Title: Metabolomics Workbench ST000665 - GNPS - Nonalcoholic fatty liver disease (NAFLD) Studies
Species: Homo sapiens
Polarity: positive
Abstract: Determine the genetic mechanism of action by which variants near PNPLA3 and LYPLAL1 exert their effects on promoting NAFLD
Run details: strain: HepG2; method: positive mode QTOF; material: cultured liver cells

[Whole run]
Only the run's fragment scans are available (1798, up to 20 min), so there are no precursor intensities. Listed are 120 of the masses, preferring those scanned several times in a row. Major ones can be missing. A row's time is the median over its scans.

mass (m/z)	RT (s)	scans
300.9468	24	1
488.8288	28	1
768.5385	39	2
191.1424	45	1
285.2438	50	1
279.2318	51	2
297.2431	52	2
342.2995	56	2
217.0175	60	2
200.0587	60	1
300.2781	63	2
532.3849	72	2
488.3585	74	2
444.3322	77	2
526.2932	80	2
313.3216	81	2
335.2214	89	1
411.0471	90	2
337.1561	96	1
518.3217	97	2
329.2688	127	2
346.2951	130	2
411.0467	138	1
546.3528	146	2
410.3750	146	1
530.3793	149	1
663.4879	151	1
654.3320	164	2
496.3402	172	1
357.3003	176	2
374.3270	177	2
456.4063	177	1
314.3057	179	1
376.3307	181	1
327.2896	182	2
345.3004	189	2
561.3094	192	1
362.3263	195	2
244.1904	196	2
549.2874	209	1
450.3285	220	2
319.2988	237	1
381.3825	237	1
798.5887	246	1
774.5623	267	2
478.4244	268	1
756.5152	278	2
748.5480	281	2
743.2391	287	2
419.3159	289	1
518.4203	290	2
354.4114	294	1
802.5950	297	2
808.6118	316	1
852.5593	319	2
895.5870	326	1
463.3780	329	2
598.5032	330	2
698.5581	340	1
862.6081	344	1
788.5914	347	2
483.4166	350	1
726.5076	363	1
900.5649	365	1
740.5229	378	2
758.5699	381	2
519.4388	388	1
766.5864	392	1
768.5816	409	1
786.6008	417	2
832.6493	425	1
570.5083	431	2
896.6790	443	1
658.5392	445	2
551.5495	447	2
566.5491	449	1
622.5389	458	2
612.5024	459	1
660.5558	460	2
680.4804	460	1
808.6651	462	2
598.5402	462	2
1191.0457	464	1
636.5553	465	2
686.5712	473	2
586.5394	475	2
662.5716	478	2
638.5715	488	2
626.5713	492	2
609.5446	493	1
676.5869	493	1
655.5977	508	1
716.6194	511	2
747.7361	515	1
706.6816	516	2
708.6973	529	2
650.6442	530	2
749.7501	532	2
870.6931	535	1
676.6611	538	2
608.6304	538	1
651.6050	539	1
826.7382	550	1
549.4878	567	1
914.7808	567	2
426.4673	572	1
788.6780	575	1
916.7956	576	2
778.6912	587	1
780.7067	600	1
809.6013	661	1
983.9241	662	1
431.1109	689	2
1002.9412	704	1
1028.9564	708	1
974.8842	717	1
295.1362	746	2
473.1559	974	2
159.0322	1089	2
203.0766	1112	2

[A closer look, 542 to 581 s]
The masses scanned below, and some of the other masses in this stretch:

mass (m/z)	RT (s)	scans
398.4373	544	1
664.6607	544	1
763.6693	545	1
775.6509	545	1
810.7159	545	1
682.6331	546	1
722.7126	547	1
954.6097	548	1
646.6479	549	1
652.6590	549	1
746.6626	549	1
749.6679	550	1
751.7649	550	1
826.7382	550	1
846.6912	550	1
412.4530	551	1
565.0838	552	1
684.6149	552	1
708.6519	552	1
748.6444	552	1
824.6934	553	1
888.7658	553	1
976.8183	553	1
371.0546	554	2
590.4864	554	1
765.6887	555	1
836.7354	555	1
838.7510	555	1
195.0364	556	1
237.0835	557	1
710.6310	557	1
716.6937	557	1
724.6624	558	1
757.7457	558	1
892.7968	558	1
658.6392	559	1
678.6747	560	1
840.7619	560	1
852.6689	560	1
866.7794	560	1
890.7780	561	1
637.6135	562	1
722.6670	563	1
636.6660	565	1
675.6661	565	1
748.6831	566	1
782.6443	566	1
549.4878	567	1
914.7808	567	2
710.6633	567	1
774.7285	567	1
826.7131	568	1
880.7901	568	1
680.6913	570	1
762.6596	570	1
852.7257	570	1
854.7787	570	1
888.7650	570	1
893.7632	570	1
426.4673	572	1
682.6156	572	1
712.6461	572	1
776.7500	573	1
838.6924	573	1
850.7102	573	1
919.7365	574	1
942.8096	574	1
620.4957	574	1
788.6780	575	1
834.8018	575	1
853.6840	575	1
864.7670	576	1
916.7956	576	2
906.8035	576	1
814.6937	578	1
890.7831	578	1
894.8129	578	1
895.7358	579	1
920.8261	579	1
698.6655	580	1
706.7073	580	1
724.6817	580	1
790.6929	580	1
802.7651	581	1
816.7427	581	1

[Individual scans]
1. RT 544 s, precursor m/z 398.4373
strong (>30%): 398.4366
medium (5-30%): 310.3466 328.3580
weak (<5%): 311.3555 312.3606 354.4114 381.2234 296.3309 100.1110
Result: Ranked ion formulas (unconfirmed): C26H56NO+, score 0.51. The first would be C26H55NO as [M+H]+. Assuming C26H56NO+: assigned product ions: 354.4114 C24H52N+, 328.3580 C21H46NO+, 310.3466 C21H44N+, 296.3309 C20H42N+.

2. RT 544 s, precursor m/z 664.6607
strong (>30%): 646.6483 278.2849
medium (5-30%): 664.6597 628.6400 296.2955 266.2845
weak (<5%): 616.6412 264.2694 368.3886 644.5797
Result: Composition C43H86NO3+; not identified further. Class: Sphingolipids.
Fragment ions:
  264.2694 C18H34N+
  266.2845 C18H36N+
  278.2849 C19H36N+
  296.2955 C19H38NO+
  616.6412 C42H82NO+ loss of CH4O2
  628.6400 C43H82NO+ loss of 2 H2O
  646.6483 C43H84NO2+ loss of H2O
  664.6597 C43H86NO3+ (precursor)

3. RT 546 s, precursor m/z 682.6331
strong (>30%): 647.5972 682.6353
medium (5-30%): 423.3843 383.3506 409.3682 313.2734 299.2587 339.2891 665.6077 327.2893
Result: Best ion formula, uncertain: C42H84NO5+.
Fragment ions:
  299.2587 C18H35O3+
  313.2734 C19H37O3+
  327.2893 C20H39O3+
  339.2891 C21H39O3+
  383.3506 C24H47O3+
  409.3682 C26H49O3+
  423.3843 C27H51O3+
  647.5972 C42H79O4+ loss of H2O + NH3
  665.6077 C42H81O5+ loss of NH3
  682.6353 C42H84NO5+ (precursor)

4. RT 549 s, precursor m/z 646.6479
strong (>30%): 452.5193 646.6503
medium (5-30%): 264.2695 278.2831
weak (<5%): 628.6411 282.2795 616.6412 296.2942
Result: Composition C43H84NO2+; not identified further. Class: Sphingolipids.
Fragment ions:
  264.2695 C18H34N+
  278.2831 C19H36N+
  452.5193 C31H66N+ loss of C12H18O2
  628.6411 C43H82NO+ loss of H2O
  646.6503 C43H84NO2+ (precursor)

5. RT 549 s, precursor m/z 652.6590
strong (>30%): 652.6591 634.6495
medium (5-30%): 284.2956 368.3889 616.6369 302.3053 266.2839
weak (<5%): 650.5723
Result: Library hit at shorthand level: Cer 42:0;O2 | C42H85NO3 | [M+H]+. Belongs to ceramide.
Fragment ions:
  266.2839 C18H36N+
  284.2956 C18H38NO+
  302.3053 C18H40NO2+
  368.3889 C24H50NO+
  616.6369 C42H82NO+ loss of 2 H2O
  634.6495 C42H84NO2+ loss of H2O
  652.6591 C42H86NO3+ (precursor)

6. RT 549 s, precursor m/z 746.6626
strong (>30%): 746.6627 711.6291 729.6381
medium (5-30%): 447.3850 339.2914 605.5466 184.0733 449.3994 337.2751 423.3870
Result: [M+NH4]+ of DG 44:4, C47H84O5 (rule-based lipid annotation).
Fragment ions:
  337.2751 C21H37O3+
  339.2914 C21H39O3+
  447.3850 C29H51O3+
  449.3994 C29H53O3+
  711.6291 C47H83O4+ loss of H2O + NH3
  729.6381 C47H85O5+ loss of NH3
  746.6627 C47H88NO5+ (precursor)

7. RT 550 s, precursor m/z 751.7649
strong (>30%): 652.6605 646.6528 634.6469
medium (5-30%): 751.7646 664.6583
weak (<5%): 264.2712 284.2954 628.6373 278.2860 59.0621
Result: Ranked ion formulas (unconfirmed): C48H99N2O3+, score 0.35.

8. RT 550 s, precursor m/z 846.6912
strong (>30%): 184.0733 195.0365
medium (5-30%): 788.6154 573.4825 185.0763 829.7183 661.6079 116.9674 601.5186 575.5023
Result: phosphatidylcholine; PC 40:0; C48H96NO8P; [M+H]+.
Fragment ions:
  184.0733 C5H15NO4P+
  788.6154 C44H87NO8P+ loss of C4H10

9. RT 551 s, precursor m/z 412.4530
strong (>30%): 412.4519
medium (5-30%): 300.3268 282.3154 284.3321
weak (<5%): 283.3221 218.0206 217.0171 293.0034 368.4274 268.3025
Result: Likely formula C27H58NO ([M]+, ion C27H58NO+). Class: Organonitrogen compounds.
Fragment ions:
  282.3154 C19H40N+ loss of C8H18O
  284.3321 C19H42N+ loss of C8H16O
  300.3268 C19H42NO+ loss of C8H16
  368.4274 C25H54N+ loss of C2H4O
  412.4519 C27H58NO+ (precursor)

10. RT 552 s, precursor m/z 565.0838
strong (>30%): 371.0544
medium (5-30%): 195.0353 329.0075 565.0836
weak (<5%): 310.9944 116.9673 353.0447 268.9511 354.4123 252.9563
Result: Ranked ion formulas (unconfirmed): C27H22N2O8PS+, score 0.08.

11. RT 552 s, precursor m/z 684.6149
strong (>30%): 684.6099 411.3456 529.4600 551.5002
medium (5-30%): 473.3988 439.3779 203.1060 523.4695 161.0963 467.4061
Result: Level 3: TG 38:0 | C41H78O6 | [M+NH4]+.
Fragment ions:
  161.0963 C11H13O+
  203.1060 C13H15O2+
  411.3456 C25H47O4+
  439.3779 C27H51O4+
  523.4695 C33H63O4+ loss of C8H19NO2
  684.6099 C41H82NO6+ (precursor)

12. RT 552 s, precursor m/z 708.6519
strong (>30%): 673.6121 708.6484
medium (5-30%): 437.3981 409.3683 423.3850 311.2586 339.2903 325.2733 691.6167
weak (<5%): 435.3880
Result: Fragments are those of a diacylglycerol. Mass fits DG 41:2, C44H82O5, as [M+NH4]+.
Fragment ions:
  311.2586 C19H35O3+
  325.2733 C20H37O3+
  339.2903 C21H39O3+
  409.3683 C26H49O3+
  423.3850 C27H51O3+
  437.3981 C28H53O3+
  673.6121 C44H81O4+ loss of H2O + NH3
  708.6484 C44H86NO5+ (precursor)

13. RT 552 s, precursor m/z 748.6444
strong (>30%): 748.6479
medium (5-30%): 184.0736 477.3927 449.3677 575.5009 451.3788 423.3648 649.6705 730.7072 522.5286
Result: Level 4: C46H86NO6+.
Fragment ions:
  451.3788 C28H51O4+
  477.3927 C30H53O4+
  575.5009 C37H67O4+ loss of C9H19NO2
  748.6479 C46H86NO6+ (precursor)

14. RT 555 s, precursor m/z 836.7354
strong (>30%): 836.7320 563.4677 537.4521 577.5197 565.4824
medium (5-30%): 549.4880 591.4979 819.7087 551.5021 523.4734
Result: Likely formula C51H94O7 ([M+NH4]+, ion C51H98NO7+). Class: Glycerolipids.
Fragment ions:
  523.4734 C33H63O4+
  537.4521 C33H61O5+
  549.4880 C35H65O4+
  551.5021 C35H67O4+
  563.4677 C35H63O5+
  565.4824 C35H65O5+
  577.5197 C37H69O4+
  591.4979 C37H67O5+
  819.7087 C51H95O7+ loss of NH3
  836.7320 C51H98NO7+ (precursor)

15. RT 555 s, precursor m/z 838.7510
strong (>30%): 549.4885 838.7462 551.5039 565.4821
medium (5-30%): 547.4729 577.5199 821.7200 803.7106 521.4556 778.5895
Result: Likely formula C51H96O7 ([M+NH4]+, ion C51H100NO7+). Class: Glycerolipids.
Fragment ions:
  521.4556 C33H61O4+
  549.4885 C35H65O4+
  551.5039 C35H67O4+
  565.4821 C35H65O5+
  577.5199 C37H69O4+
  803.7106 C51H95O6+ loss of H2O + NH3
  821.7200 C51H97O7+ loss of NH3
  838.7462 C51H100NO7+ (precursor)

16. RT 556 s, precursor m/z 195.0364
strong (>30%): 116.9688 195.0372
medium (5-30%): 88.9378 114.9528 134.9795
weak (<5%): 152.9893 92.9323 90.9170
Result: Reads as inorganic or metal-containing ion.

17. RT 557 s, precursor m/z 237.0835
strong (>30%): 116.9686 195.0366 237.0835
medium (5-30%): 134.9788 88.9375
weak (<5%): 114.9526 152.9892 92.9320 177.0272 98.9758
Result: Reads as inorganic or metal-containing ion.

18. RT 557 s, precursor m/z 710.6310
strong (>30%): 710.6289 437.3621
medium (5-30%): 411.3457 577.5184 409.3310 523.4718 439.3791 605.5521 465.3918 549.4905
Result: triacylglycerol; TG 40:1; C43H80O6; [M+NH4]+.
Fragment ions:
  409.3310 C25H45O4+
  411.3457 C25H47O4+
  437.3621 C27H49O4+
  439.3791 C27H51O4+
  465.3918 C29H53O4+
  523.4718 C33H63O4+ loss of C10H21NO2
  549.4905 C35H65O4+ loss of C8H19NO2
  577.5184 C37H69O4+ loss of C6H15NO2
  605.5521 C39H73O4+ loss of C4H11NO2
  710.6289 C43H84NO6+ (precursor)

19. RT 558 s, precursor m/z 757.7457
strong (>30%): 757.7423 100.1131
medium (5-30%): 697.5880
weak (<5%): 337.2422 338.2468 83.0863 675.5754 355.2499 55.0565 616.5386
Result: By mass alone: 100.1131 C6H14N+, 83.0863 C6H11+.

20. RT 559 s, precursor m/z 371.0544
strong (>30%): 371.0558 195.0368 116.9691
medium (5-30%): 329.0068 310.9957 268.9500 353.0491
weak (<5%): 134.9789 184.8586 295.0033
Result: Reads as metal adduct ion.

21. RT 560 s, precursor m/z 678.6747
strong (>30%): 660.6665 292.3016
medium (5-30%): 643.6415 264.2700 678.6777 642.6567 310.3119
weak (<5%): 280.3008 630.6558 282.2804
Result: Tentatively the lipid Cer 44:1;O2 (C44H87NO3, [M+H]+).
Fragment ions:
  264.2700 C18H34N+
  280.3008 C19H38N+
  282.2804 C18H36NO+
  292.3016 C20H38N+
  310.3119 C20H40NO+
  630.6558 C43H84NO+ loss of CH4O2
  642.6567 C44H84NO+ loss of 2 H2O
  643.6415 C44H83O2+ loss of H2O + NH3
  660.6665 C44H86NO2+ loss of H2O
  678.6777 C44H88NO3+ (precursor)

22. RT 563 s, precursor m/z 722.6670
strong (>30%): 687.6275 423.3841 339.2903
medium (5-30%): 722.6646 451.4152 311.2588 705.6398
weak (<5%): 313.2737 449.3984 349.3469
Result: [M+NH4]+ of DG 42:2, C45H84O5 (rule-based lipid annotation). Sum composition; the individual chains are not resolved.
Fragment ions:
  311.2588 C19H35O3+
  339.2903 C21H39O3+
  423.3841 C27H51O3+
  451.4152 C29H55O3+
  687.6275 C45H83O4+ loss of H2O + NH3
  705.6398 C45H85O5+ loss of NH3
  722.6646 C45H88NO5+ (precursor)

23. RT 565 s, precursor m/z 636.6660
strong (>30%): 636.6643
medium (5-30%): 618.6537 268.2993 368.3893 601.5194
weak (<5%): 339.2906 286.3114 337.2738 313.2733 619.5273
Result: [M+H]+ of C42H85NO2; a weak lead is N-[(2S,3R)-3-hydroxyoctadecan-2-yl]tetracosanamide, CCCCCCCCCCCCCCCCCCCCCCCC(=O)NC(C)C(O)CCCCCCCCCCCCCCC or something close to it.
Fragment ions:
  268.2993 C18H38N+
  286.3114 C18H40NO+
  368.3893 C24H50NO+
  618.6537 C42H84NO+ loss of H2O
  636.6643 C42H86NO2+ (precursor)

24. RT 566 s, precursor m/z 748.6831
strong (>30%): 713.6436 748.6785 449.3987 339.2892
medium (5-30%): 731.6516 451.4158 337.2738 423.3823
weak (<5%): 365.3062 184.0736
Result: DG 18:1_26:2, C47H86O5, [M+NH4]+; diacylglycerol by its class-specific fragments. Chain lengths come from the fragments; sn-positions and double-bond positions are open.
Fragment ions:
  337.2738 C21H37O3+
  339.2892 C21H39O3+
  365.3062 C23H41O3+
  423.3823 C27H51O3+
  449.3987 C29H53O3+
  451.4158 C29H55O3+
  713.6436 C47H85O4+ loss of H2O + NH3
  731.6516 C47H87O5+ loss of NH3
  748.6785 C47H90NO5+ (precursor)

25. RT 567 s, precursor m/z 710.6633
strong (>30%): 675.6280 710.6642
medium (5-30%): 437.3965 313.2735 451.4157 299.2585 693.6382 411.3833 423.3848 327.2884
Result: Lipid: DG 41:1 (C44H84O5, [M+NH4]+).
Fragment ions:
  299.2585 C18H35O3+
  313.2735 C19H37O3+
  327.2884 C20H39O3+
  411.3833 C26H51O3+
  423.3848 C27H51O3+
  451.4157 C29H55O3+
  675.6280 C44H83O4+ loss of H2O + NH3
  693.6382 C44H85O5+ loss of NH3
  710.6642 C44H88NO5+ (precursor)

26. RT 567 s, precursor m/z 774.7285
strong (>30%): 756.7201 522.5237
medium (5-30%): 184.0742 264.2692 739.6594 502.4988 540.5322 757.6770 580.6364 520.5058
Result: Likely formula C50H95NO4 ([M+H]+, ion C50H96NO4+).
Fragment ions:
  264.2692 C18H34N+
  502.4988 C34H64NO+
  522.5237 C34H68NO2+
  540.5322 C34H70NO3+
  580.6364 C39H82NO+ loss of C11H14O3
  756.7201 C50H94NO3+ loss of H2O

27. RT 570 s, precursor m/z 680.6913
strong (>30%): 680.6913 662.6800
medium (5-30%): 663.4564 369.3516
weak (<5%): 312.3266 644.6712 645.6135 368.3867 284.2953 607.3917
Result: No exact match. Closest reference: Cer 40:0;O2 ([M+H]+ 624.6289), shifted by +56.0626 (+C4H8). So [M+H]+ of C44H89NO3. The scaffold is a hypothesis.
Fragment ions:
  284.2953 C18H38NO+
  312.3266 C20H42NO+
  644.6712 C44H86NO+ loss of 2 H2O
  662.6800 C44H88NO2+ loss of H2O
  680.6913 C44H90NO3+ (precursor)

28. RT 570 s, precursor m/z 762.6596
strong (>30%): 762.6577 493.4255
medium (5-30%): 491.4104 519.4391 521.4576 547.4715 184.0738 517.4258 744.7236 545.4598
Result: Lipid: TG 44:3 (C47H84O6, [M+NH4]+).
Fragment ions:
  491.4104 C31H55O4+
  493.4255 C31H57O4+
  517.4258 C33H57O4+
  519.4391 C33H59O4+
  521.4576 C33H61O4+
  545.4598 C35H61O4+
  547.4715 C35H63O4+
  762.6577 C47H88NO6+ (precursor)

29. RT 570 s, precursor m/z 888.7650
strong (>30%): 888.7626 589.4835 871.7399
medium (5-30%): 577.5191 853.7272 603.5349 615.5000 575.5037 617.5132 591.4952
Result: Likely formula C55H98O7 ([M+NH4]+, ion C55H102NO7+). Class: Glycerolipids.
Fragment ions:
  575.5037 C37H67O4+
  577.5191 C37H69O4+
  589.4835 C37H65O5+
  591.4952 C37H67O5+
  603.5349 C39H71O4+
  615.5000 C39H67O5+
  617.5132 C39H69O5+
  853.7272 C55H97O6+ loss of H2O + NH3
  871.7399 C55H99O7+ loss of NH3
  888.7626 C55H102NO7+ (precursor)

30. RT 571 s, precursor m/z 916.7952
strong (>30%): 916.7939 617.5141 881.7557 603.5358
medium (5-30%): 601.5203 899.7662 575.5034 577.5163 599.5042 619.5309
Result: Composition C57H106NO7+; not identified further. Class: Glycerolipids.
Fragment ions:
  575.5034 C37H67O4+
  577.5163 C37H69O4+
  599.5042 C39H67O4+
  601.5203 C39H69O4+
  603.5358 C39H71O4+
  617.5141 C39H69O5+
  619.5309 C39H71O5+
  881.7557 C57H101O6+ loss of H2O + NH3
  899.7662 C57H103O7+ loss of NH3
  916.7939 C57H106NO7+ (precursor)

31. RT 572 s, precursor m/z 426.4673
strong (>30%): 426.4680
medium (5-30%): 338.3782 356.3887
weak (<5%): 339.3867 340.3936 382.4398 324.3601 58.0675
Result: Composition C28H60NO+; not identified further. Class: Organonitrogen compounds.
Fragment ions:
  338.3782 C23H48N+ loss of C5H12O
  340.3936 C23H50N+ loss of C5H10O
  356.3887 C23H50NO+ loss of C5H10
  426.4680 C28H60NO+ (precursor)

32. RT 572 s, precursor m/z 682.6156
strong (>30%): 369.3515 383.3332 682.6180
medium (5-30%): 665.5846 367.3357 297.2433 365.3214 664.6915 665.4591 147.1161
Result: [M+NH4]+ of CE 18:2;O, C45H76O3.
Fragment ions:
  147.1161 C11H15+
  297.2433 C18H33O3+
  365.3214 C27H41+
  367.3357 C27H43+
  369.3515 C27H45+
  383.3332 C27H43O+
  665.5846 C45H77O3+ loss of NH3
  682.6180 C45H80NO3+ (precursor)

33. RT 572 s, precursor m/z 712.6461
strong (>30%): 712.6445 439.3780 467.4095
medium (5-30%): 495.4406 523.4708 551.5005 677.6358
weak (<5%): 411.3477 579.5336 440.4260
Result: triacylglycerol; TG 40:0; C43H82O6; [M+NH4]+.
Fragment ions:
  411.3477 C25H47O4+
  439.3780 C27H51O4+
  467.4095 C29H55O4+
  495.4406 C31H59O4+
  523.4708 C33H63O4+ loss of C10H23NO2
  551.5005 C35H67O4+ loss of C8H19NO2
  579.5336 C37H71O4+ loss of C6H15NO2
  712.6445 C43H86NO6+ (precursor)

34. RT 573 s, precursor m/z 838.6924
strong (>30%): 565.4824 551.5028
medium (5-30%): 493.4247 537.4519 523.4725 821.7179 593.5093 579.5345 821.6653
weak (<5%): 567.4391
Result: [M+NH4]+ of TG 50:7, C53H88O6 (rule-based lipid annotation).
Fragment ions:
  493.4247 C31H57O4+
  523.4725 C33H63O4+
  537.4519 C33H61O5+
  551.5028 C35H67O4+
  565.4824 C35H65O5+
  567.4391 C37H59O4+
  579.5345 C37H71O4+
  821.6653 C53H89O6+ loss of NH3

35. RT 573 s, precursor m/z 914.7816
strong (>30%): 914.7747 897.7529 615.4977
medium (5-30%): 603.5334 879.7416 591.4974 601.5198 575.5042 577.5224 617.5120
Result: Tentative: TG 54:5;O (C57H100O7, [M+NH4]+). Class: triacylglycerol.
Fragment ions:
  603.5334 C39H71O4+
  615.4977 C39H67O5+
  617.5120 C39H69O5+
  879.7416 C57H99O6+ loss of H2O + NH3
  897.7529 C57H101O7+ loss of NH3
  914.7747 C57H104NO7+ (precursor)

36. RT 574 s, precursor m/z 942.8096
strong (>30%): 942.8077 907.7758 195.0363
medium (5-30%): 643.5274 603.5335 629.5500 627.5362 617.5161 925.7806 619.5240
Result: Best ion formula, uncertain: C59H108NO7+.
Fragment ions:
  603.5335 C39H71O4+
  617.5161 C39H69O5+
  627.5362 C41H71O4+
  629.5500 C41H73O4+
  643.5274 C41H71O5+
  907.7758 C59H103O6+ loss of H2O + NH3
  925.7806 C59H105O7+ loss of NH3
  942.8077 C59H108NO7+ (precursor)

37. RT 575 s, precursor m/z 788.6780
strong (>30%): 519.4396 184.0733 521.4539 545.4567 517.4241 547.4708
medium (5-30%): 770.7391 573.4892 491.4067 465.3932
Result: Level 3: TG 46:4 | C49H86O6 | [M+NH4]+.
Fragment ions:
  465.3932 C29H53O4+
  517.4241 C33H57O4+
  519.4396 C33H59O4+
  521.4539 C33H61O4+
  545.4567 C35H61O4+
  547.4708 C35H63O4+
  573.4892 C37H65O4+

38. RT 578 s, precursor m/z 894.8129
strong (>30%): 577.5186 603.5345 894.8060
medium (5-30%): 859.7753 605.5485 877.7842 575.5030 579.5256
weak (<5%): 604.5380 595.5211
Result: Best ion formula, uncertain: C55H108NO7+.
Fragment ions:
  577.5186 C37H69O4+
  605.5485 C39H73O4+
  859.7753 C55H103O6+ loss of H2O + NH3
  877.7842 C55H105O7+ loss of NH3
  894.8060 C55H108NO7+ (precursor)

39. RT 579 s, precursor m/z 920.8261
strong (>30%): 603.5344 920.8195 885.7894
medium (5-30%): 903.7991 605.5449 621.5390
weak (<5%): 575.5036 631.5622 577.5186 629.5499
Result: Best ion formula, uncertain: C57H110NO7+.
Fragment ions:
  575.5036 C37H67O4+
  603.5344 C39H71O4+
  885.7894 C57H105O6+ loss of H2O + NH3
  903.7991 C57H107O7+ loss of NH3
  920.8195 C57H110NO7+ (precursor)

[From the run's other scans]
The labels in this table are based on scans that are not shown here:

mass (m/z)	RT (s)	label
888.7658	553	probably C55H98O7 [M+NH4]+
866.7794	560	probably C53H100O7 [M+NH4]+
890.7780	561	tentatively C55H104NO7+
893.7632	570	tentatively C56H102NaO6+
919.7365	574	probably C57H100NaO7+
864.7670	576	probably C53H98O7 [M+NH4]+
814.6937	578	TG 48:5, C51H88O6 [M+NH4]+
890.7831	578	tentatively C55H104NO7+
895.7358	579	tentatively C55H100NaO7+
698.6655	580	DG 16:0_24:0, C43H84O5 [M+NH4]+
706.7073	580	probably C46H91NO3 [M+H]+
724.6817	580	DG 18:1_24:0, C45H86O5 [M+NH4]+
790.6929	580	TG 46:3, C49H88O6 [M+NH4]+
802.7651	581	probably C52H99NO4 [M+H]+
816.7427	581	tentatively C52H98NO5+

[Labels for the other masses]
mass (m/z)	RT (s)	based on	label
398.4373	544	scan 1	not assigned
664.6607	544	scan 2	C43H86NO3+
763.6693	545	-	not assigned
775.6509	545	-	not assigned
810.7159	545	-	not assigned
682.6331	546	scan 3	tentatively C42H84NO5+
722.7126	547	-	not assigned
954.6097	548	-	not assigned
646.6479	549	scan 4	C43H84NO2+
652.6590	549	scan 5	putatively Cer 42:0;O2, C42H85NO3 [M+H]+
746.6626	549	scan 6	DG 44:4, C47H84O5 [M+NH4]+
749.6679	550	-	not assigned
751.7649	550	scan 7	not assigned
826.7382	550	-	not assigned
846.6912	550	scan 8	PC 40:0, C48H96NO8P [M+H]+
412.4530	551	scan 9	probably C27H58NO [M]+
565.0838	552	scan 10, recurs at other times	not assigned (perhaps background, or a peak's tail)
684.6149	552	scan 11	TG 38:0, C41H78O6 [M+NH4]+
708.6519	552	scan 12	DG 41:2, C44H82O5 [M+NH4]+
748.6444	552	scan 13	C46H86NO6+
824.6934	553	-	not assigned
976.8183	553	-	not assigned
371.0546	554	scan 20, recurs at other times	probably a metal adduct ion (perhaps background, or a peak's tail)
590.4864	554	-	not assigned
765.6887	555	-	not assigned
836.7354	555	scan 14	probably C51H94O7 [M+NH4]+
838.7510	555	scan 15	probably C51H96O7 [M+NH4]+
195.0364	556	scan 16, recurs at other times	probably an inorganic or metal-containing ion (perhaps background, or a peak's tail)
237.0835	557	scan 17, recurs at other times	probably an inorganic or metal-containing ion (perhaps background, or a peak's tail)
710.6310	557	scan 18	TG 40:1, C43H80O6 [M+NH4]+
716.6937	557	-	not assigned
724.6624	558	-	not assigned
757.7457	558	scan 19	not assigned
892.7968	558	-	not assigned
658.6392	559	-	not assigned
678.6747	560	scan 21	tentatively Cer 44:1;O2, C44H87NO3 [M+H]+
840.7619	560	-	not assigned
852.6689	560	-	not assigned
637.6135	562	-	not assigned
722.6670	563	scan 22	DG 42:2, C45H84O5 [M+NH4]+
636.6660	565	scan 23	tentatively N-[(2S,3R)-3-hydroxyoctadecan-2-yl]tetracosanamide or an isomer, C42H85NO2 [M+H]+
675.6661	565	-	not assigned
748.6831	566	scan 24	DG 18:1_26:2, C47H86O5 [M+NH4]+
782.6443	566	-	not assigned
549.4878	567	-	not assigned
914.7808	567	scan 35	tentatively TG 54:5;O or an isomer, C57H100O7 [M+NH4]+
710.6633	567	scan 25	DG 41:1, C44H84O5 [M+NH4]+
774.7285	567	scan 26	probably C50H95NO4 [M+H]+
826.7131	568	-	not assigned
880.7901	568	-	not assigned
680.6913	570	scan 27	probably C44H89NO3 [M+H]+
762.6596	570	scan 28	TG 44:3, C47H84O6 [M+NH4]+
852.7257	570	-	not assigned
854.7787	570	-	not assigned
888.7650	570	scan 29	probably C55H98O7 [M+NH4]+
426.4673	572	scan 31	C28H60NO+
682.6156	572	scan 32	CE 18:2;O, C45H76O3 [M+NH4]+
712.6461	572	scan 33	TG 40:0, C43H82O6 [M+NH4]+
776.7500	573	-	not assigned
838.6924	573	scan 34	TG 50:7, C53H88O6 [M+NH4]+
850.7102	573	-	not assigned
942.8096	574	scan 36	tentatively C59H108NO7+
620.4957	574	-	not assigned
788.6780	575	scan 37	TG 46:4, C49H86O6 [M+NH4]+
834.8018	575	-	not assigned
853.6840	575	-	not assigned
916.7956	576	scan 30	C57H106NO7+
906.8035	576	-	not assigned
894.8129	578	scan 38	tentatively C55H108NO7+
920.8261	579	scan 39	tentatively C57H110NO7+